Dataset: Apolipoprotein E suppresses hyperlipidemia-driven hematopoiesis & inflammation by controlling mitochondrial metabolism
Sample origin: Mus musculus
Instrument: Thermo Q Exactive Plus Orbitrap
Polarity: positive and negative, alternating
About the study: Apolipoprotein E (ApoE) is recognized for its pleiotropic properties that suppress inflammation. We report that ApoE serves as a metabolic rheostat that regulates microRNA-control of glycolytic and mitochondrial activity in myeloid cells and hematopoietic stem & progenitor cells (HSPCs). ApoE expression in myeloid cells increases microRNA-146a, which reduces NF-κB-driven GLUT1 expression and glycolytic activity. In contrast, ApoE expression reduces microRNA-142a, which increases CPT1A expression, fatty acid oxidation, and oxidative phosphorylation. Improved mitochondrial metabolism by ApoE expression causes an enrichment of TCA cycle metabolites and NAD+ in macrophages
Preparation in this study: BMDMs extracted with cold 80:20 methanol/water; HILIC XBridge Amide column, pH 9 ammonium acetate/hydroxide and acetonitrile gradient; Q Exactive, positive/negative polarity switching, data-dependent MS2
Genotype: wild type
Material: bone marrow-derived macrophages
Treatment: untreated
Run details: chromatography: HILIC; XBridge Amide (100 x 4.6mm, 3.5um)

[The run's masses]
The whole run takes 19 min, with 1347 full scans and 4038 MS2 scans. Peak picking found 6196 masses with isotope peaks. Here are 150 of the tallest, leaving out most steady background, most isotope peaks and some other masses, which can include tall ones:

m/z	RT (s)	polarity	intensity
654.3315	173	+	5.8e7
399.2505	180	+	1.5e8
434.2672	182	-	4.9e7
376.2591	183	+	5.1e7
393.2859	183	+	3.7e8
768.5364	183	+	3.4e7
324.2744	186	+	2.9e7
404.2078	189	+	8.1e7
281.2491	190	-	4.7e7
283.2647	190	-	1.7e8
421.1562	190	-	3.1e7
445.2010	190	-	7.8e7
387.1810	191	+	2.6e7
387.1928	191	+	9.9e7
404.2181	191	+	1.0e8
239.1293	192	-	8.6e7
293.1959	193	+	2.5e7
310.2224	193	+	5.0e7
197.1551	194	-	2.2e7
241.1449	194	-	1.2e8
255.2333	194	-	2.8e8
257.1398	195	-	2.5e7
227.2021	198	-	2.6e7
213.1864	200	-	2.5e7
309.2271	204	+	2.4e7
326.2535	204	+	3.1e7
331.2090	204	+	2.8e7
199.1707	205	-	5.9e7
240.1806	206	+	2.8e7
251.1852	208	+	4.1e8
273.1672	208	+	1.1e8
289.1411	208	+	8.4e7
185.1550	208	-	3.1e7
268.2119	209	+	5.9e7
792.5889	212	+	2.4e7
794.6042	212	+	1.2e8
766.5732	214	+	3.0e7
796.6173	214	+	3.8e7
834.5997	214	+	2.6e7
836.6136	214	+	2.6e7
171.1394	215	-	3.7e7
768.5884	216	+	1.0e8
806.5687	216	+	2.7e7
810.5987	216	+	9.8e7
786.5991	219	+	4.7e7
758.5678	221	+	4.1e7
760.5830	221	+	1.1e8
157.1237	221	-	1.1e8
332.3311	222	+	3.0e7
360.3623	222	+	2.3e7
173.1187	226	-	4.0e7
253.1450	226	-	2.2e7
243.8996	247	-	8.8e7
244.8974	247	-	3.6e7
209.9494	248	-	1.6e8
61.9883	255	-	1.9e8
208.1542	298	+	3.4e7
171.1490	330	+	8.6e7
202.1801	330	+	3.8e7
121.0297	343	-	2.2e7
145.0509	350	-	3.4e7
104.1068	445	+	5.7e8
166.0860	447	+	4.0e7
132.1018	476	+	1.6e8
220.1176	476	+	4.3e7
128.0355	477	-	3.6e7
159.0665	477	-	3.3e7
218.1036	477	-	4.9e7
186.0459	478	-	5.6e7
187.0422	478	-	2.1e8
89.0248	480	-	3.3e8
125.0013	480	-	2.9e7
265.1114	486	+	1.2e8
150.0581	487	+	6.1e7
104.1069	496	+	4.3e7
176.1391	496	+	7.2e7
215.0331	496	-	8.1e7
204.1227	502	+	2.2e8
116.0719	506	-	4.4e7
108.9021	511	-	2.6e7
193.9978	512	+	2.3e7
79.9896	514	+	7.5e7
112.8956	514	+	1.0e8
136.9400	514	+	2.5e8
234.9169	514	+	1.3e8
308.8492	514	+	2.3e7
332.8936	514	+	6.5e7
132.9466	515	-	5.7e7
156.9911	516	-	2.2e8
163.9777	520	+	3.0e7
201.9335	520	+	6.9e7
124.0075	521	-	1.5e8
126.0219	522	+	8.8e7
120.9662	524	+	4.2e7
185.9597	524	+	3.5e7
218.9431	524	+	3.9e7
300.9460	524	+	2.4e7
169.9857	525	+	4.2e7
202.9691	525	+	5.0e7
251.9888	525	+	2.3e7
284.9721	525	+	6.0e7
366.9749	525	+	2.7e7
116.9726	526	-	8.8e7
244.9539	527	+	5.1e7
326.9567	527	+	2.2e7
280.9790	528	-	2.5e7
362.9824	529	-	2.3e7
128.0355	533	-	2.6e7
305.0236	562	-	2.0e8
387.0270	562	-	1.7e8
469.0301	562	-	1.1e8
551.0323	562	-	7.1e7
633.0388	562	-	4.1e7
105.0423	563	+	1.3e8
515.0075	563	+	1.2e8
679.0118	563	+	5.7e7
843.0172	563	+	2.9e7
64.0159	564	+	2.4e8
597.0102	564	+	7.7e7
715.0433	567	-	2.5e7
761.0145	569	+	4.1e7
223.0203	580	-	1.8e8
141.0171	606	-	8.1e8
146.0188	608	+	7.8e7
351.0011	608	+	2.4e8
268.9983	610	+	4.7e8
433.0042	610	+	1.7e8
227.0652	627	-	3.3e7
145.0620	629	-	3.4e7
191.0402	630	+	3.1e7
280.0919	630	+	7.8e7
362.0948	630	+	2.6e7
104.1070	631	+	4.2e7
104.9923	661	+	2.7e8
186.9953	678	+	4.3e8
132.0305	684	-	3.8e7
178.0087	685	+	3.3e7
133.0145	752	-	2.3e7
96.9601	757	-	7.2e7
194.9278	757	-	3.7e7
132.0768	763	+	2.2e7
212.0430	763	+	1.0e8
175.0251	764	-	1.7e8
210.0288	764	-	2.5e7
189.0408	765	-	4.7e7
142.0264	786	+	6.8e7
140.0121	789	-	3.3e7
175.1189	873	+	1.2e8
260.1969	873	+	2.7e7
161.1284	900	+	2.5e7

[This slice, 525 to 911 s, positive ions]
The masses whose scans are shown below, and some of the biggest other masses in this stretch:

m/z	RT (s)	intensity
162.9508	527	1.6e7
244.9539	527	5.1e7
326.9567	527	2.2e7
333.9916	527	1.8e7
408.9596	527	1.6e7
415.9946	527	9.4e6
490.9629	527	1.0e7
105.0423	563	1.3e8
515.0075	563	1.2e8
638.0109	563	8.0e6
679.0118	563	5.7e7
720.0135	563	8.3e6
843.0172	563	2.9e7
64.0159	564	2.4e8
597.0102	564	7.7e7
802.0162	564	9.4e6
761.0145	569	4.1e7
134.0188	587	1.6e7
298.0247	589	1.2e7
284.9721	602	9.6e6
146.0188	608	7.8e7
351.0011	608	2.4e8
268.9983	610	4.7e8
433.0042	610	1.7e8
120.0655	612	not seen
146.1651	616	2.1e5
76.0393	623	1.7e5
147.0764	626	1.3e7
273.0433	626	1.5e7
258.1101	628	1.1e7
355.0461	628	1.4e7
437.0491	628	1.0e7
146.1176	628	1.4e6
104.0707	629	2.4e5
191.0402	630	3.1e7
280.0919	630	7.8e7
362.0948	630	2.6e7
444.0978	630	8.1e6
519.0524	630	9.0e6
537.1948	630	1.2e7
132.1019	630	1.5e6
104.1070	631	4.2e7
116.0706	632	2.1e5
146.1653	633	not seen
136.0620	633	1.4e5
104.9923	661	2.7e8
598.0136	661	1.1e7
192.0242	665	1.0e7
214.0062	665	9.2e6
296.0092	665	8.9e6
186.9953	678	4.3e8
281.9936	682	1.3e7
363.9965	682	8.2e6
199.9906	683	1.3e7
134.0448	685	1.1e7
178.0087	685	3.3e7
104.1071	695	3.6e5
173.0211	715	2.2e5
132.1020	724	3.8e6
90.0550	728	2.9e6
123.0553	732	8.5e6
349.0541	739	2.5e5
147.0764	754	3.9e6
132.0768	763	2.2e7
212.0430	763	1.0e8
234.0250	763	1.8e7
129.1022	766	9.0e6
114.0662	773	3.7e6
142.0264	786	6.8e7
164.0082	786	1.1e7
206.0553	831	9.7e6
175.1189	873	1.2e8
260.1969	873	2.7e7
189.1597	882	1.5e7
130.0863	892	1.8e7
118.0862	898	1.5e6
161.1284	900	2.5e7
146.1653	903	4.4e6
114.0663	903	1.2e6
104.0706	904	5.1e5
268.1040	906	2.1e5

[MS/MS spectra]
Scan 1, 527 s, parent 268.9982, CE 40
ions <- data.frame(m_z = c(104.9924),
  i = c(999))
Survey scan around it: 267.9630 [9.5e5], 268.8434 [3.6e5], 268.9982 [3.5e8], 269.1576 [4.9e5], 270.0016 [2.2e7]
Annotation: Reads as salt cluster ion (C6H9O6Na4+). A better scan would help confirm this.

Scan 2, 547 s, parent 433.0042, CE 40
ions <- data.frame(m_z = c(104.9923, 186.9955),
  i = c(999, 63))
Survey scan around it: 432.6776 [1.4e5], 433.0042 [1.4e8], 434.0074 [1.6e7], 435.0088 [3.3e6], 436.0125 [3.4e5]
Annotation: Reads as salt cluster ion (C10H15O10Na6+).

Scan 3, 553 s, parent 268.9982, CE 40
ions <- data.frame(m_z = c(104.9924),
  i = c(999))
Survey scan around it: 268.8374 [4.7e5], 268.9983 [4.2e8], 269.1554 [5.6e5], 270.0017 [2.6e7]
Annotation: Reads as salt cluster ion (C6H9O6Na4+). A better scan would help confirm this.

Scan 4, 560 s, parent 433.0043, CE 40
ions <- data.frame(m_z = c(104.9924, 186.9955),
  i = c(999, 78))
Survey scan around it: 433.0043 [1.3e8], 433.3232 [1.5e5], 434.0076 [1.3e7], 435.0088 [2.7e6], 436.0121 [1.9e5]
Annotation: Reads as salt cluster ion (C10H15O10Na6+).

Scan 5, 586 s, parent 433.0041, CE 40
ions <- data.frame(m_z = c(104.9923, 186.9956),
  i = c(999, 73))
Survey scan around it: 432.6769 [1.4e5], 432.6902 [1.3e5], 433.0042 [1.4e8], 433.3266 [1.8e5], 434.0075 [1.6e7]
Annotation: Reads as salt cluster ion (C10H15O10Na6+).

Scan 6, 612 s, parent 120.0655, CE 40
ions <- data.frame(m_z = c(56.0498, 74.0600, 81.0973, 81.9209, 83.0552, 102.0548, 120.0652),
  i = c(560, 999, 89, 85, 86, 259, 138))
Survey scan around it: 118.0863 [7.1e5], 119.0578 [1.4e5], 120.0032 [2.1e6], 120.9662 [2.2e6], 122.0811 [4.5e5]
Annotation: Ion C4H10NO3+, likely [M+H]+ of C4H9NO3; structure open. Class: Carboxylic acids and derivatives.
Peak formulas, by exact mass: m/z 56.0498 C3H6N+; m/z 74.0600 C3H8NO+; m/z 102.0548 C4H8NO2+; m/z 120.0652 C4H10NO3+ (precursor)

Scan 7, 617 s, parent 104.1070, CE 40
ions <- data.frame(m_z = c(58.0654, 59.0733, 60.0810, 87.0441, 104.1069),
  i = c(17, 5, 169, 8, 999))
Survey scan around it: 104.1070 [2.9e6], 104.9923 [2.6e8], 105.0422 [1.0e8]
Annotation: [M]+ of C5H14NO; a weak lead is Choline, C[N+](C)(C)CCO or something close to it. Class: Organonitrogen compounds.
Possible structures for C5H14NO [M]+ (probability): Choline, C[N+](C)(C)CCO: 0.47; none of these: 0.53
Peak formulas, by exact mass: m/z 58.0654 C3H8N+; m/z 60.0810 C3H10N+; m/z 104.1069 C5H14NO+ (precursor)

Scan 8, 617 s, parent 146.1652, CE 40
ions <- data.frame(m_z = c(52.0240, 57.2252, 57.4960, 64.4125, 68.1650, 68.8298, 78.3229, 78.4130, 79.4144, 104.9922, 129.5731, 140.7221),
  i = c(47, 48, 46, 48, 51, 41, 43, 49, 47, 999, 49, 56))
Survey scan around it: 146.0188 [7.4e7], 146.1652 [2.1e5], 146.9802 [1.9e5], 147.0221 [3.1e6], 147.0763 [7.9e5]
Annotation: Ion formula probably C7H20N3+. A better scan would help confirm this. Some main peaks are unassigned, so the spectrum may be mixed. The spectrum may be mixed.

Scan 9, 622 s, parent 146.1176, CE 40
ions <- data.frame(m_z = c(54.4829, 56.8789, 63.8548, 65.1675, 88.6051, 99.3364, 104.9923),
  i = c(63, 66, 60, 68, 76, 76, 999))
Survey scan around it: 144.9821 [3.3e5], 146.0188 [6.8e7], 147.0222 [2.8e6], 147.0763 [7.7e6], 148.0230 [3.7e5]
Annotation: Ion formula probably C7H16NO2+. A better scan would help confirm this. Some main peaks are unassigned, so the spectrum may be mixed. The spectrum may be mixed.

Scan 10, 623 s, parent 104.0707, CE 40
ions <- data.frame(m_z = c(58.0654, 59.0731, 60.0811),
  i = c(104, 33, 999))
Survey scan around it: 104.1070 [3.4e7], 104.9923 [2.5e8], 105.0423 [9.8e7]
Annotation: Ion C4H10NO2+, likely [M+H]+ of C4H9NO2; structure open. The spectrum may be mixed.
Peak formulas, by exact mass: m/z 58.0654 C3H8N+; m/z 60.0811 C3H10N+

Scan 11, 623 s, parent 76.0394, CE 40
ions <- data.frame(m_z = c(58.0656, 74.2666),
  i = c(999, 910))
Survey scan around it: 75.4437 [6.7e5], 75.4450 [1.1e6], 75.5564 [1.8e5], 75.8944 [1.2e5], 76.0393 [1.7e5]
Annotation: Composition C2H6NO2+; not identified further. A better scan would help confirm this. Some main peaks are unassigned, so the spectrum may be mixed. The spectrum may be mixed.

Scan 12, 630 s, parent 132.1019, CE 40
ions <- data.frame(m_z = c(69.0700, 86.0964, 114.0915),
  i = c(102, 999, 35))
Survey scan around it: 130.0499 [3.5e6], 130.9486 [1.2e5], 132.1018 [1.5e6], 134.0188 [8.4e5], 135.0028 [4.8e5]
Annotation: [M+H]+ of C6H13NO2; a weak lead is Isoleucine, CCC(C)C(N)C(=O)O or something close to it. Class: Carboxylic acids and derivatives.
Possible structures for C6H13NO2 [M+H]+ (probability): Isoleucine, CCC(C)C(N)C(=O)O: 0.26; Leucine, CC(C)CC(N)C(=O)O: 0.09; Norleucine, CCCCC(N)C(=O)O: 0.03; none of these: 0.62
Peak formulas, by exact mass: m/z 69.0700 C5H9+; m/z 86.0964 C5H12N+

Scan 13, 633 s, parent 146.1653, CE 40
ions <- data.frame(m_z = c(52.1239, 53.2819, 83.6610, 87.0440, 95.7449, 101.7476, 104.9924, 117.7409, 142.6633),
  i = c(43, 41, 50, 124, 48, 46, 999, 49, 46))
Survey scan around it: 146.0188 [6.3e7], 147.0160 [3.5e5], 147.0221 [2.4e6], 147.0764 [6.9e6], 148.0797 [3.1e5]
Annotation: Ion formula probably C7H20N3+. A better scan would help confirm this. Some main peaks are unassigned, so the spectrum may be mixed.

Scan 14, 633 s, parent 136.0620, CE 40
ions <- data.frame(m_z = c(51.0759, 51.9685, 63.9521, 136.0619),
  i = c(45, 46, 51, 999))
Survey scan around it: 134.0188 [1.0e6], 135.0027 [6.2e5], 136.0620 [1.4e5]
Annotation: Ion formula probably C5H6N5+.

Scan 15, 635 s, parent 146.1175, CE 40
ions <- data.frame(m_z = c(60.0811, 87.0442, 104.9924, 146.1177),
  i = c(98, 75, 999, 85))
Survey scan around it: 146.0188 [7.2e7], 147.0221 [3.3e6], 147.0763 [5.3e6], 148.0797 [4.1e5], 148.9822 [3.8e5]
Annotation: Composition C7H16NO2+; not identified further. Some main peaks are unassigned, so the spectrum may be mixed. The spectrum may be mixed.

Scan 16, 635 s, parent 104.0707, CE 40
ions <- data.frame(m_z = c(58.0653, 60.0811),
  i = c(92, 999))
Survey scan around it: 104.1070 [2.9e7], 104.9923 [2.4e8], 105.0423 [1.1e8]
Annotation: Ion C4H10NO2+, likely [M+H]+ of C4H9NO2; structure open. The spectrum may be mixed.
Peak formulas, by exact mass: m/z 58.0653 C3H8N+; m/z 60.0811 C3H10N+

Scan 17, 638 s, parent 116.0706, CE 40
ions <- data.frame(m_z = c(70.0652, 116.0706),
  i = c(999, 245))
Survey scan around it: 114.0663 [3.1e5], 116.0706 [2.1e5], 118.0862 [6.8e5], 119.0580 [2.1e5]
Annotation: Ion C5H10NO2+, likely [M+H]+ of C5H9NO2; structure open. Class: Carboxylic acids and derivatives. A better scan would help confirm this.
Possible structures for C5H9NO2 [M+H]+ (probability): Proline, O=C(O)C1CCCN1: 0.32; Allylglycine, C=CCC(N)C(=O)O: 0.04; none of these: 0.64
Peak formulas, by exact mass: m/z 70.0652 C4H8N+; m/z 116.0706 C5H10NO2+ (precursor)

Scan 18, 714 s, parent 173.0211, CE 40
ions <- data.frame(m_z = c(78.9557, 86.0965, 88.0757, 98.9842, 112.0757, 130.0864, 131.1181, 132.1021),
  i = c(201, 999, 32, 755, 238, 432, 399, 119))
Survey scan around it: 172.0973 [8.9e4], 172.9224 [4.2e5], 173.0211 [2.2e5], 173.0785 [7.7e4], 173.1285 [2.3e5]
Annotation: No confident match or formula. The spectrum may be mixed.

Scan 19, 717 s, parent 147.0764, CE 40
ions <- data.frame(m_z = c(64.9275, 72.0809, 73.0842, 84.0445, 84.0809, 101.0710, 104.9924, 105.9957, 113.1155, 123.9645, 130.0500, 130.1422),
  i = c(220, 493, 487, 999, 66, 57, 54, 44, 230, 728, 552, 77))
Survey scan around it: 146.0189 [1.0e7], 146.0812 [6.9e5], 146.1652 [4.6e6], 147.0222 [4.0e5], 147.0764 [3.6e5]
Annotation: [M+H]+ of C5H10N2O3, probably Glutamine, NC(=O)CCC(N)C(=O)O. Class: Carboxylic acids and derivatives. A better scan would help confirm this. The spectrum may be mixed.
Possible structures for C5H10N2O3 [M+H]+ (probability): Glutamine, NC(=O)CCC(N)C(=O)O: 0.87; none of these: 0.13
Peak formulas, by exact mass: m/z 72.0809 C4H10N+; m/z 84.0445 C4H6NO+; m/z 101.0710 C4H9N2O+; m/z 130.0500 C5H8NO3+

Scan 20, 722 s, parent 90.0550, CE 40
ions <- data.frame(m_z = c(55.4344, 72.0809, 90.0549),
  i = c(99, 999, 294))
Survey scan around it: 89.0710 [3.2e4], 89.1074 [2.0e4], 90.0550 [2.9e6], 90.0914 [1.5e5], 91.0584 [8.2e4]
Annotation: Composition C3H8NO2+; not identified further. A better scan would help confirm this. Some main peaks are unassigned, so the spectrum may be mixed.

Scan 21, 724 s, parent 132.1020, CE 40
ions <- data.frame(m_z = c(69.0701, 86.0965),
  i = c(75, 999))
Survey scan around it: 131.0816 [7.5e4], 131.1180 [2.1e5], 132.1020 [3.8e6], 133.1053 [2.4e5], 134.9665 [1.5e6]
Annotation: [M+H]+ of C6H13NO2; a weak lead is Isoleucine, CCC(C)C(N)C(=O)O or something close to it. Class: Carboxylic acids and derivatives.
Possible structures for C6H13NO2 [M+H]+ (probability): Isoleucine, CCC(C)C(N)C(=O)O: 0.26; Leucine, CC(C)CC(N)C(=O)O: 0.09; Norleucine, CCCCC(N)C(=O)O: 0.03; none of these: 0.62
Peak formulas, by exact mass: m/z 69.0701 C5H9+; m/z 86.0965 C5H12N+

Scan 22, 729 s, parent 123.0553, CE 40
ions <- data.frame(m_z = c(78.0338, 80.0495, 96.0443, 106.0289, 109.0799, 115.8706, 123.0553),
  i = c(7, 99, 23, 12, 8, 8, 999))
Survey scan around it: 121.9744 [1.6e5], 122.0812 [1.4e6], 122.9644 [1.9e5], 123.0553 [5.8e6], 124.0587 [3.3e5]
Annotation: Likely Nicotinamide, NC(=O)c1cccnc1 or a close isomer (C6H6N2O, [M+H]+). Class: Pyridines and derivatives.
Possible structures for C6H6N2O [M+H]+ (probability): Nicotinamide, NC(=O)c1cccnc1: 0.46; none of these: 0.54
Peak formulas, by exact mass: m/z 78.0338 C5H4N+; m/z 80.0495 C5H6N+; m/z 96.0443 C5H6NO+; m/z 106.0289 C6H4NO+; m/z 123.0553 C6H7N2O+ (precursor)

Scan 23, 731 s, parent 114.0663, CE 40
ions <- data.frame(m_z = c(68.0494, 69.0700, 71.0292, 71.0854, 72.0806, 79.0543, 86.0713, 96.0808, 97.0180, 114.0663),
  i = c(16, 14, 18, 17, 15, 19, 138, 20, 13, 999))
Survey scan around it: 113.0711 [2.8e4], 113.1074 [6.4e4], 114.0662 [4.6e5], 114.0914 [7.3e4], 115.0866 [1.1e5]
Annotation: Ion C4H8N3O+, likely [M+H]+ of C4H7N3O; structure open. A better scan would help confirm this.
Possible structures for C4H7N3O [M+H]+ (probability): Creatinine, CN1CC(=O)NC1=N: 0.27; none of these: 0.73
Peak formulas, by exact mass: m/z 86.0713 C3H8N3+; m/z 114.0663 C4H8N3O+ (precursor)

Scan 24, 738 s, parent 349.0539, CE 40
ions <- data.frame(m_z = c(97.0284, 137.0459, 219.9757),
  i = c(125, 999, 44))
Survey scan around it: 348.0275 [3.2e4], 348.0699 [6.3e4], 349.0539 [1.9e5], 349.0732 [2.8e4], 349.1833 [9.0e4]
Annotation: Tentatively Inosine-5'-monophosphate, O=c1nc[nH]c2c1ncn2C1OC(COP(=O)(O)O)C(O)C1O (C10H13N4O8P, [M+H]+). Class: Purine nucleotides.
Possible structures for C10H13N4O8P [M+H]+ (probability): Inosine-5'-monophosphate, O=c1nc[nH]c2c1ncn2C1OC(COP(=O)(O)O)C(O)C1O: 0.67; none of these: 0.33
Peak formulas, by exact mass: m/z 97.0284 C5H5O2+; m/z 137.0459 C5H5N4O+; m/z 219.9757 C4H3N3O6P+

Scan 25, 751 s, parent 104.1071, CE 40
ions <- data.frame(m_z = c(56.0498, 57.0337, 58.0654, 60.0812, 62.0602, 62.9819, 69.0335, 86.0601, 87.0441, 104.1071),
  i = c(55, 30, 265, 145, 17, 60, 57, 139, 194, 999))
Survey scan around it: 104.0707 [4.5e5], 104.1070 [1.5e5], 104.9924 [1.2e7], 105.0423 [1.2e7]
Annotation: Tentatively Choline, C[N+](C)(C)CCO (C5H14NO, [M]+). Class: Organonitrogen compounds. The spectrum may be mixed.
Possible structures for C5H14NO [M]+ (probability): Choline, C[N+](C)(C)CCO: 0.63; none of these: 0.37
Peak formulas, by exact mass: m/z 56.0498 C3H6N+; m/z 57.0337 C3H5O+; m/z 58.0654 C3H8N+; m/z 60.0812 C3H10N+; m/z 62.0602 C2H8NO+; m/z 104.1071 C5H14NO+ (precursor)

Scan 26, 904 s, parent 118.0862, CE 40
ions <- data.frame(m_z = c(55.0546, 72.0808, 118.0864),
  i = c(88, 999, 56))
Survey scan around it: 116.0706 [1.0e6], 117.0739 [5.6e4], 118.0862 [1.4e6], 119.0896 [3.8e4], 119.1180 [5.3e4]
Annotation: Composition C5H12NO2+; not identified further.
Peak formulas, by exact mass: m/z 55.0546 C4H7+; m/z 72.0808 C4H10N+; m/z 118.0864 C5H12NO2+ (precursor)

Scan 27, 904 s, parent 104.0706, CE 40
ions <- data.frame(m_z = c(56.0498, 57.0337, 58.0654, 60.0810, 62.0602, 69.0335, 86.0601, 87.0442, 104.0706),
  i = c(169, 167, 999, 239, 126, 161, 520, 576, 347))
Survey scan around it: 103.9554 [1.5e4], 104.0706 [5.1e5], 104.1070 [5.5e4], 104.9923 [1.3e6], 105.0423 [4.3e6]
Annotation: Ion C4H10NO2+, likely [M+H]+ of C4H9NO2; structure open.
Peak formulas, by exact mass: m/z 56.0498 C3H6N+; m/z 57.0337 C3H5O+; m/z 58.0654 C3H8N+; m/z 60.0810 C3H10N+; m/z 62.0602 C2H8NO+; m/z 69.0335 C4H5O+; m/z 86.0601 C4H8NO+; m/z 87.0442 C4H7O2+; m/z 104.0706 C4H10NO2+ (precursor)

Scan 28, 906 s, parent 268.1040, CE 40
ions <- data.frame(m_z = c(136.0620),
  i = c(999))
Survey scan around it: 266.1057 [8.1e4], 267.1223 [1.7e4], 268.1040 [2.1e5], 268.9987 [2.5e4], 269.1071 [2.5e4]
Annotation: Composition C10H14N5O4+; not identified further.
Possible structures for C10H13N5O4 [M+H]+ (probability): Adenosine, Nc1ncnc2c1ncn2C1OC(CO)C(O)C1O: 0.18; 2-(hydroxymethyl)-5-(2-imino-1H-purin-9-yl)oxolane-3,4-diol, N=c1nc2c(c[nH]1)ncn2C1OC(CO)C(O)C1O: 0.07; Nc1nncc2c1ncn2C1OC(CO)C(O)C1O: 0.03; none of these: 0.72
Peak formulas, by exact mass: m/z 136.0620 C5H6N5+

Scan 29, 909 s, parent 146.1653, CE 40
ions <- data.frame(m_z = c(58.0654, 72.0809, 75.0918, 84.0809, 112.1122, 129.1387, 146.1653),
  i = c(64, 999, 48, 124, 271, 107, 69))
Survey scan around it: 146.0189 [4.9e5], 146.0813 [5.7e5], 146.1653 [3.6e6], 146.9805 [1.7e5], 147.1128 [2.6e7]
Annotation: [M+H]+ of spermidine (C7H19N3); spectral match. NCCCCNCCCN Stereochemistry is not determined.
Peak formulas, by exact mass: m/z 58.0654 C3H8N+; m/z 72.0809 C4H10N+ from *CCCCN; m/z 75.0918 C3H11N2+; m/z 129.1387 C7H17N2+; m/z 146.1653 C7H20N3+ (precursor)

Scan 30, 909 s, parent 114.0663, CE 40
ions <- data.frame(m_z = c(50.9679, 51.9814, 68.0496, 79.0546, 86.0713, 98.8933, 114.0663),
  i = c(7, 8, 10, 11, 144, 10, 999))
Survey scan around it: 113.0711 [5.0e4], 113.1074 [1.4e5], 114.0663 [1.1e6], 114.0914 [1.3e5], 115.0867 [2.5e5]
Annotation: Ion C4H8N3O+, likely [M+H]+ of C4H7N3O; structure open.
Possible structures for C4H7N3O [M+H]+ (probability): Creatinine, CN1CC(=O)NC1=N: 0.15; 2-(methylamino)-1H-imidazol-5-ol, CNc1ncc(O)[nH]1: 0.03; none of these: 0.82
Peak formulas, by exact mass: m/z 86.0713 C3H8N3+; m/z 114.0663 C4H8N3O+ (precursor)

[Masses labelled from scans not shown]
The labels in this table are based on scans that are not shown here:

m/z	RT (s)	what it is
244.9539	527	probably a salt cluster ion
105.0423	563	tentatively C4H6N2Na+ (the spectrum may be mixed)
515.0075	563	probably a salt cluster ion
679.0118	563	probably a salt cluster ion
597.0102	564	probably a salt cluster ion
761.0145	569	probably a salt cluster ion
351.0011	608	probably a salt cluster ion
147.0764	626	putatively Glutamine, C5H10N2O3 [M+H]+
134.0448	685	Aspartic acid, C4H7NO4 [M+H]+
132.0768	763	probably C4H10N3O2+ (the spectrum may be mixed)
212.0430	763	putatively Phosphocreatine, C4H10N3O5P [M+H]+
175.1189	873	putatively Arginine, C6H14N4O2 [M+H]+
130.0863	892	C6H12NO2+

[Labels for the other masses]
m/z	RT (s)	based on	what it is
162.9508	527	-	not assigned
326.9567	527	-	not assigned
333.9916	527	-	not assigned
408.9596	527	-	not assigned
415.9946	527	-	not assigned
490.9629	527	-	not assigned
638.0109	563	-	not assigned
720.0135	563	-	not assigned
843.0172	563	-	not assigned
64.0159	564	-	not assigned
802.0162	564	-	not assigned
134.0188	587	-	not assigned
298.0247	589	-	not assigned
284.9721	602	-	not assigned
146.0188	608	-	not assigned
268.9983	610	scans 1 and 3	probably a salt cluster ion
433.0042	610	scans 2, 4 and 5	probably a salt cluster ion
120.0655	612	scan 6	probably C4H9NO3 [M+H]+ (not in the survey scan, so doubtful)
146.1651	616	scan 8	tentatively C7H20N3+ (the spectrum may be mixed)
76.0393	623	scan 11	probably C2H6NO2+ (the spectrum may be mixed)
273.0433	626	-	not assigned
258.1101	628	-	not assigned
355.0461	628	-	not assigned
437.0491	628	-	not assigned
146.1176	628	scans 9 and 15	tentatively C7H16NO2+ (the spectrum may be mixed)
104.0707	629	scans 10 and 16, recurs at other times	probably C4H9NO2 [M+H]+ (the spectrum may be mixed) (perhaps background, or a peak's tail)
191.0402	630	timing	probably [M+2Na-H]+ of the molecule that gives 147.0764 (putatively Glutamine)
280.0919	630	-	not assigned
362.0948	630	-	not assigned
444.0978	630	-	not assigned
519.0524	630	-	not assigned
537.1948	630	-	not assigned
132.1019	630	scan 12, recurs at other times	tentatively Isoleucine or an isomer, C6H13NO2 [M+H]+ (perhaps background, or a peak's tail)
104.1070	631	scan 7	tentatively Choline or an isomer, C5H14NO [M]+
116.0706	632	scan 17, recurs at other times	probably C5H9NO2 [M+H]+ (perhaps background, or a peak's tail)
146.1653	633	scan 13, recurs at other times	tentatively C7H20N3+ (the spectrum may be mixed) (not in the survey scan, so doubtful) (perhaps background, or a peak's tail)
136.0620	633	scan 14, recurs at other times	tentatively C5H6N5+ (perhaps background, or a peak's tail)
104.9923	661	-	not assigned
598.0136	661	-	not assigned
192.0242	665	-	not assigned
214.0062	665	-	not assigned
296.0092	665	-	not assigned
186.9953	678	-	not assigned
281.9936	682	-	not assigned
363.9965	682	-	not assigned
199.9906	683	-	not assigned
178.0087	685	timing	probably [M+2Na-H]+ of the molecule that gives 134.0448 (Aspartic acid)
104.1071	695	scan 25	tentatively Choline, C5H14NO [M]+ (the spectrum may be mixed)
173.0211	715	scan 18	not assigned
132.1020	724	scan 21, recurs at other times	tentatively Isoleucine or an isomer, C6H13NO2 [M+H]+ (perhaps background, or a peak's tail)
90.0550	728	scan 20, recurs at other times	probably C3H8NO2+ (the spectrum may be mixed) (perhaps background, or a peak's tail)
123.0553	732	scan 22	likely Nicotinamide or an isomer, C6H6N2O [M+H]+
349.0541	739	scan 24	tentatively Inosine-5'-monophosphate, C10H13N4O8P [M+H]+
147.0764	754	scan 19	likely Glutamine, C5H10N2O3 [M+H]+ (the spectrum may be mixed)
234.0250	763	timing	probably [M+Na]+ of the molecule that gives 212.0430 (putatively Phosphocreatine)
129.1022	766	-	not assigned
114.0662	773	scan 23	probably C4H7N3O [M+H]+
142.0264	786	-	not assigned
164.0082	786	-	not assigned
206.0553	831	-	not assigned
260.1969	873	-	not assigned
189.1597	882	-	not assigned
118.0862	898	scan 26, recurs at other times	C5H12NO2+ (perhaps background, or a peak's tail)
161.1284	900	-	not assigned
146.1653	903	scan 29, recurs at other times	putatively spermidine, C7H19N3 [M+H]+ (perhaps background, or a peak's tail)
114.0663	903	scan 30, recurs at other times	probably C4H7N3O [M+H]+ (perhaps background, or a peak's tail)
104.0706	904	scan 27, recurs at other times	probably C4H9NO2 [M+H]+ (perhaps background, or a peak's tail)
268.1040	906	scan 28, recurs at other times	C10H14N5O4+ (perhaps background, or a peak's tail)

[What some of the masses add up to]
- At 626 s, 2 masses probably come from one molecule, putatively Glutamine (C5H10N2O3): 147.0764 [M+H]+ and 191.0402 [M+2Na-H]+.
- At 685 s, 2 masses probably come from one molecule, Aspartic acid (C4H7NO4): 134.0448 [M+H]+ and 178.0087 [M+2Na-H]+.
- At 763 s, 2 masses probably come from one molecule, putatively Phosphocreatine (C4H10N3O5P): 212.0430 [M+H]+ and 234.0250 [M+Na]+.